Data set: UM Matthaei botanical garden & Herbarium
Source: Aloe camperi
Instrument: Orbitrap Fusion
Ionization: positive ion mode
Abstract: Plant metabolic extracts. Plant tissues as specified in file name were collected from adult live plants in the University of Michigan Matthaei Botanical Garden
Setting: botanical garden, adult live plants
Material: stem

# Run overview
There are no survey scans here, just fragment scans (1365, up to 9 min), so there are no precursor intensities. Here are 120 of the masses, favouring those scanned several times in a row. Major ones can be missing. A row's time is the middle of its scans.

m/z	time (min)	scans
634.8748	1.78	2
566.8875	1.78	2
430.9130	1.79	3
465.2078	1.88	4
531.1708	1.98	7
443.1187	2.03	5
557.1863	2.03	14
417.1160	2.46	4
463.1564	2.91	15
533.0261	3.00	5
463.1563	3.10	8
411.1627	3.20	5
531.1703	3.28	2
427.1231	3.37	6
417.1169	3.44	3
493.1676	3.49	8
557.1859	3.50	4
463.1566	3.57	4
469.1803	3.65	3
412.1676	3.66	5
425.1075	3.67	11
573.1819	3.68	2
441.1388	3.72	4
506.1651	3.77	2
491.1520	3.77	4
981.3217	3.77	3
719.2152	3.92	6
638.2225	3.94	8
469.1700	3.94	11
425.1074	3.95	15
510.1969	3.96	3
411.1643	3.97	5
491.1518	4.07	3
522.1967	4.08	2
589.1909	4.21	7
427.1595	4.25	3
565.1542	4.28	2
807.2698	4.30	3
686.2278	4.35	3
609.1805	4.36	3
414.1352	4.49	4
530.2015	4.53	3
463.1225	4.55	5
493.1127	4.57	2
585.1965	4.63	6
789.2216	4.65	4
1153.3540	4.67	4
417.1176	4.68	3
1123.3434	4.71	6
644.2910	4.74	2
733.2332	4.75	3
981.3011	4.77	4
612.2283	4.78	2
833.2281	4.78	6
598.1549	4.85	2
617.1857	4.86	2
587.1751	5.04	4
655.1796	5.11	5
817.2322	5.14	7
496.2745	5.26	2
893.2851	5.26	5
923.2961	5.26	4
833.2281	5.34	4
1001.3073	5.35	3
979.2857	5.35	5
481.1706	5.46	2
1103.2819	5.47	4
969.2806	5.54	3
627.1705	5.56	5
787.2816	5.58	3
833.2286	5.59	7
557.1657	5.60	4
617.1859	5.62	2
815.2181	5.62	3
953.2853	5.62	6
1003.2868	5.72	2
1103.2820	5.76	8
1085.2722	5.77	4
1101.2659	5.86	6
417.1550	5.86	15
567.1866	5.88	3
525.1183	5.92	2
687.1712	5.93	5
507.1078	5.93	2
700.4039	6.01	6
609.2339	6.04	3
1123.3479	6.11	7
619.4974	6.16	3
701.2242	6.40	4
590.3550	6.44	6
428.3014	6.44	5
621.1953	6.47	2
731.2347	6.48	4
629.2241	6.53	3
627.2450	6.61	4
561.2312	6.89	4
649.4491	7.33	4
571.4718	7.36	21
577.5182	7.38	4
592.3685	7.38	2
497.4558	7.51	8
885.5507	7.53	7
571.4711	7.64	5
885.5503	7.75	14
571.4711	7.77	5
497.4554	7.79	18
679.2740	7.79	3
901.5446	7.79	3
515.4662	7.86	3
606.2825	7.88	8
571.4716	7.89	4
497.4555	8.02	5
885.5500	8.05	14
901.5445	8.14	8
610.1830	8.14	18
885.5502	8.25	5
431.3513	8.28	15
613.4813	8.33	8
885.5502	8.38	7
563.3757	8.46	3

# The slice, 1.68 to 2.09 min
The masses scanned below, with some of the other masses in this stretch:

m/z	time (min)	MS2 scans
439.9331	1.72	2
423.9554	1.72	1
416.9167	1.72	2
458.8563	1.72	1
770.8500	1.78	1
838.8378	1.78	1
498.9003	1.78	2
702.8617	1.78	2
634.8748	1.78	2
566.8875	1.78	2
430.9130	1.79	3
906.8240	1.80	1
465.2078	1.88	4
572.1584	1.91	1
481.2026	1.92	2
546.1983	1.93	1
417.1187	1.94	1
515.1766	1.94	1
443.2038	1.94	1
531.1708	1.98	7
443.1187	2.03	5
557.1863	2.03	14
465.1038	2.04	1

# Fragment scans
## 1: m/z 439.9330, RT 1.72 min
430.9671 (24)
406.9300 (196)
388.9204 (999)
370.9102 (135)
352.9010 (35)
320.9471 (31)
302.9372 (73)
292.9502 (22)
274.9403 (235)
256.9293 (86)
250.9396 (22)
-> Reads as inorganic or metal-containing ion. Estimated probability 0.80.

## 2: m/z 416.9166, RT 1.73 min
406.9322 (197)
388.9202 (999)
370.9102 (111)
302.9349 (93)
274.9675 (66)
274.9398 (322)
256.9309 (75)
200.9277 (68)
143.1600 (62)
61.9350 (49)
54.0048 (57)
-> Reads as inorganic or metal-containing ion. Estimated probability 0.80.

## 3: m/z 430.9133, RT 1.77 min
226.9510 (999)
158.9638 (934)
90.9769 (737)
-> Reads as salt cluster ion. Estimated probability 0.80.

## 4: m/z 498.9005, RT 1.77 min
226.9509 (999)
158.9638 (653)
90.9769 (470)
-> Reads as salt cluster ion. Estimated probability 0.96.

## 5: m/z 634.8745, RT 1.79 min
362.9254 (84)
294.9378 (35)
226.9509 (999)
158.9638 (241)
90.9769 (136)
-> Reads as salt cluster ion. Estimated probability 0.80.

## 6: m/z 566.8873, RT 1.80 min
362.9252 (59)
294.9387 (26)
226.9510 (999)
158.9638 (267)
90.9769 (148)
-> Reads as salt cluster ion. Estimated probability 0.80.

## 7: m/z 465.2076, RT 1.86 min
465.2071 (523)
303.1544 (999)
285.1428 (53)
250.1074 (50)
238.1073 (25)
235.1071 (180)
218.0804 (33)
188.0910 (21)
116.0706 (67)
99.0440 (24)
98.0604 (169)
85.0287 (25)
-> Tentatively COC1=C(NC(CCC(N)=O)COC2OC(CO)C(O)C(O)C2O)CC(O)(CO)CC1=O or a related isomer (C19H32N2O11, [M+H]+). Estimated probability 0.51.
Candidates for C19H32N2O11 [M+H]+, with the chance of each: COC1=C(NC(CCC(N)=O)COC2OC(CO)C(O)C(O)C2O)CC(O)(CO)CC1=O 0.38; COC1=C(NC(CCC(N)=O)COC2C(CO)OC(O)C(O)C2O)CC(O)(CO)CC1=O 0.18; COC1=C(NC(CO)CCC(N)=O)CC(CO)(OC2C(CO)OC(O)C(O)C2O)CC1=O 0.03; something else 0.41
Peak formulas, by exact mass: 465.2071 C19H33N2O11+ (precursor); 303.1544 C13H23N2O6+; 250.1074 C13H16NO4+; 235.1071 C12H15N2O3+; 116.0706 C5H10NO2+; 98.0604 C5H8NO+

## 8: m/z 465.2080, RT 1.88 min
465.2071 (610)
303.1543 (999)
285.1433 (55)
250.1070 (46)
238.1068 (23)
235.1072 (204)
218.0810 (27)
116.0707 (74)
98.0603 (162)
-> Tentatively COC1=C(NC(CCC(N)=O)COC2OC(CO)C(O)C(O)C2O)CC(O)(CO)CC1=O or a related isomer (C19H32N2O11, [M+H]+). Estimated probability 0.51.
Candidates for C19H32N2O11 [M+H]+, with the chance of each: COC1=C(NC(CCC(N)=O)COC2OC(CO)C(O)C(O)C2O)CC(O)(CO)CC1=O 0.26; COC1=C(NC(CCC(N)=O)COC2C(CO)OC(O)C(O)C2O)CC(O)(CO)CC1=O 0.13; something else 0.61
Peak formulas, by exact mass: 465.2071 C19H33N2O11+ (precursor); 303.1543 C13H23N2O6+; 285.1433 C13H21N2O5+; 250.1070 C13H16NO4+; 235.1072 C12H15N2O3+; 116.0707 C5H10NO2+; 98.0603 C5H8NO+

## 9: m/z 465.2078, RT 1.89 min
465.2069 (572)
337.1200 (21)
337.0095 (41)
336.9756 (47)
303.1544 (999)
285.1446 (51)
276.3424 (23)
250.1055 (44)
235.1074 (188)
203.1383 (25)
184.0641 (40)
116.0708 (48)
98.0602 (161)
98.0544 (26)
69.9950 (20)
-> Tentatively COC1=C(NC(CCC(N)=O)COC2OC(CO)C(O)C(O)C2O)CC(O)(CO)CC1=O or a related isomer (C19H32N2O11, [M+H]+). Estimated probability 0.51.
Candidates for C19H32N2O11 [M+H]+, with the chance of each: COC1=C(NC(CCC(N)=O)COC2OC(CO)C(O)C(O)C2O)CC(O)(CO)CC1=O 0.38; COC1=C(NC(CCC(N)=O)COC2C(CO)OC(O)C(O)C2O)CC(O)(CO)CC1=O 0.18; COC1=C(NC(CO)CCC(N)=O)CC(CO)(OC2C(CO)OC(O)C(O)C2O)CC1=O 0.03; something else 0.41
Peak formulas, by exact mass: 465.2069 C19H33N2O11+ (precursor); 303.1544 C13H23N2O6+; 285.1446 C13H21N2O5+; 235.1074 C12H15N2O3+; 116.0708 C5H10NO2+; 98.0602 C5H8NO+

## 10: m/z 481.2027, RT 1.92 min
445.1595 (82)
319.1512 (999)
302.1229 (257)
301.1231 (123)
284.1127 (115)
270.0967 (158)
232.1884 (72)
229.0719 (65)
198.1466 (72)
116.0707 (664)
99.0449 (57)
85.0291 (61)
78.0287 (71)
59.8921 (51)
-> Tentative composition C19H33N2O12+. Estimated probability 0.65.
Peak formulas, by exact mass: 319.1512 C13H23N2O7+; 302.1229 C13H20NO7+; 301.1231 C9H21N2O9+; 284.1127 C13H18NO6+; 270.0967 C12H16NO6+; 229.0719 C10H13O6+; 116.0707 C5H10NO2+; 99.0449 C5H7O2+; 85.0291 C4H5O2+

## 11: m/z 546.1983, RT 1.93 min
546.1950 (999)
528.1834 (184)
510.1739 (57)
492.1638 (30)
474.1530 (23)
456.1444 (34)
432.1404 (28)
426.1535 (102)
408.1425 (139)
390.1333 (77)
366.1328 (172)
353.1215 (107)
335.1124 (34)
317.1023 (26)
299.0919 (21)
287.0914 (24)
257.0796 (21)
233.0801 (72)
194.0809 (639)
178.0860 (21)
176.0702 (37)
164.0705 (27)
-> C27H32NO11+; most likely C27H31NO11 as [M+H]+. No structure assigned. This scan alone may not settle the call. Estimated probability 0.75.
Peak formulas, by exact mass: 546.1950 C27H32NO11+ (precursor); 510.1739 C27H28NO9+; 456.1444 C27H22NO6+; 426.1535 C23H24NO7+; 390.1333 C20H22O8+•; 366.1328 C21H20NO5+; 335.1124 C17H19O7+; 317.1023 C17H17O6+; 233.0801 C13H13O4+; 194.0809 C10H12NO3+; 176.0702 C10H10NO2+; 164.0705 C9H10NO2+

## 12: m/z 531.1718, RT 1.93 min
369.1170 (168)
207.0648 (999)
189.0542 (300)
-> Ion formula C23H31O14+; adduct and structure open. Estimated probability 0.99.
Peak formulas, by exact mass: 369.1170 C17H21O9+; 207.0648 C11H11O4+; 189.0542 C11H9O3+

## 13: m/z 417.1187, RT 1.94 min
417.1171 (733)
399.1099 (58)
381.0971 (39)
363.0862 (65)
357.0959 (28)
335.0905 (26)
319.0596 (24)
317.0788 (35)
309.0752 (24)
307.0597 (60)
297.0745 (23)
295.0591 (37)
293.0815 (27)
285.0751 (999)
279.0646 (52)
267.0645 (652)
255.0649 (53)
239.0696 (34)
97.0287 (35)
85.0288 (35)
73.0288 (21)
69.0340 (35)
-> C21H21O9+; most likely C21H20O9 as [M+H]+. No structure assigned. Estimated probability 0.79.
Peak formulas, by exact mass: 417.1171 C21H21O9+ (precursor); 399.1099 C21H19O8+; 363.0862 C21H15O6+; 307.0597 C18H11O5+; 285.0751 C16H13O5+; 279.0646 C17H11O4+; 267.0645 C16H11O4+; 255.0649 C15H11O4+

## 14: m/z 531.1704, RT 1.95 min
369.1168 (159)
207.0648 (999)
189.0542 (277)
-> Ion formula C23H31O14+; adduct and structure open. Estimated probability 0.99.
Peak formulas, by exact mass: 369.1168 C17H21O9+; 207.0648 C11H11O4+; 189.0542 C11H9O3+

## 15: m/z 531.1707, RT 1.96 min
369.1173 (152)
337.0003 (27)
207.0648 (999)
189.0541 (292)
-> Ion formula C23H31O14+; adduct and structure open. Estimated probability 0.99.
Peak formulas, by exact mass: 369.1173 C17H21O9+; 207.0648 C11H11O4+; 189.0541 C11H9O3+

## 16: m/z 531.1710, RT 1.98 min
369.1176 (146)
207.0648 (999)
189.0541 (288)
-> Ion formula C23H31O14+; adduct and structure open. Estimated probability 0.99.
Peak formulas, by exact mass: 369.1176 C17H21O9+; 207.0648 C11H11O4+; 189.0541 C11H9O3+

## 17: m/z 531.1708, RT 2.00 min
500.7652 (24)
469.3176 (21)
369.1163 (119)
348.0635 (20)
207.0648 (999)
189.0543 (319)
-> Ion formula C23H31O14+; adduct and structure open. Estimated probability 0.99.
Peak formulas, by exact mass: 207.0648 C11H11O4+; 189.0543 C11H9O3+

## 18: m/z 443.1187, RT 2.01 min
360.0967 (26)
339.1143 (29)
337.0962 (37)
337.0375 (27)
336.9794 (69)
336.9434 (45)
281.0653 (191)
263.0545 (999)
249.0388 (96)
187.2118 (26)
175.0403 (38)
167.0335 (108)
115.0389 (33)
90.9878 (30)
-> C19H23O12+; most likely C19H22O12 as [M+H]+. No structure assigned. Estimated probability 0.71.
Peak formulas, by exact mass: 281.0653 C13H13O7+; 263.0545 C13H11O6+; 249.0388 C12H9O6+; 167.0335 C8H7O4+

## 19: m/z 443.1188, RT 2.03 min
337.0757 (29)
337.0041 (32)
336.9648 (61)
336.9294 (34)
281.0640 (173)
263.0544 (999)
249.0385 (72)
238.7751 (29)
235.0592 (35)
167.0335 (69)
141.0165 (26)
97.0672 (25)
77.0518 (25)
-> C19H23O12+; most likely C19H22O12 as [M+H]+. No structure assigned. Estimated probability 0.73.
Peak formulas, by exact mass: 263.0544 C13H11O6+; 249.0385 C12H9O6+; 167.0335 C8H7O4+

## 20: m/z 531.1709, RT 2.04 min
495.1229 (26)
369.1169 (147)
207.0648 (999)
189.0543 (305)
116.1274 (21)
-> Ion formula C23H31O14+; adduct and structure open. Estimated probability 0.99.
Peak formulas, by exact mass: 369.1169 C17H21O9+; 207.0648 C11H11O4+; 189.0543 C11H9O3+

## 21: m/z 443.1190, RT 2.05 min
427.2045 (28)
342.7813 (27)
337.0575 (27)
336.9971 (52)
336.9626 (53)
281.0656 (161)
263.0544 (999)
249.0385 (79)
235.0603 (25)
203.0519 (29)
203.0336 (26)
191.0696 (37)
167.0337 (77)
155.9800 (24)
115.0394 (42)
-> C19H23O12+; most likely C19H22O12 as [M+H]+. No structure assigned. Estimated probability 0.73.
Peak formulas, by exact mass: 281.0656 C13H13O7+; 263.0544 C13H11O6+; 249.0385 C12H9O6+; 167.0337 C8H7O4+; 115.0394 C5H7O3+

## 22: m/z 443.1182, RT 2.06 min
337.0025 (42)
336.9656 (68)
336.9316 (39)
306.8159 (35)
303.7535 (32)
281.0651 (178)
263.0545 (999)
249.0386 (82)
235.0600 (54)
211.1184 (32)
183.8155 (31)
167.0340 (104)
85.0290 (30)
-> Tentative composition C19H23O12+. Estimated probability 0.80.
Peak formulas, by exact mass: 281.0651 C13H13O7+; 263.0545 C13H11O6+; 249.0386 C12H9O6+; 235.0600 C12H11O5+; 167.0340 C8H7O4+

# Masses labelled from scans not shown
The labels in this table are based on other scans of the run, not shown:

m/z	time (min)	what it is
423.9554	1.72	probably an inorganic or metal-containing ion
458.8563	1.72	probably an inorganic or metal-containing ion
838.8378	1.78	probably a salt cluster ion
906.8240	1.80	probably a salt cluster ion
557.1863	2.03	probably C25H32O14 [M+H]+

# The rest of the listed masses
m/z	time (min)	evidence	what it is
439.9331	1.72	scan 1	probably an inorganic or metal-containing ion
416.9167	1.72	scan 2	probably an inorganic or metal-containing ion
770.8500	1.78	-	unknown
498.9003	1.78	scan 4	probably a salt cluster ion
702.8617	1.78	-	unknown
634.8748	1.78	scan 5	probably a salt cluster ion
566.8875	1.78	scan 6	probably a salt cluster ion
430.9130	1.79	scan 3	probably a salt cluster ion
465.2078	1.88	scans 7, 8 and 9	tentatively COC1=C(NC(CCC(N)=O)COC2OC(CO)C(O)C(O)C2O)CC(O)(CO)CC1=O or an isomer, C19H32N2O11 [M+H]+
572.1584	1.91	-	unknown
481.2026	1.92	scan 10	tentatively C19H33N2O12+
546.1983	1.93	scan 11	probably C27H31NO11 [M+H]+
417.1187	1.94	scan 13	probably C21H20O9 [M+H]+
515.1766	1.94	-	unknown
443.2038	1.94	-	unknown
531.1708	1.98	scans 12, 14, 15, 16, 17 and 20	C23H31O14+
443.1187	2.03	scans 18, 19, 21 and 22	probably C19H22O12 [M+H]+
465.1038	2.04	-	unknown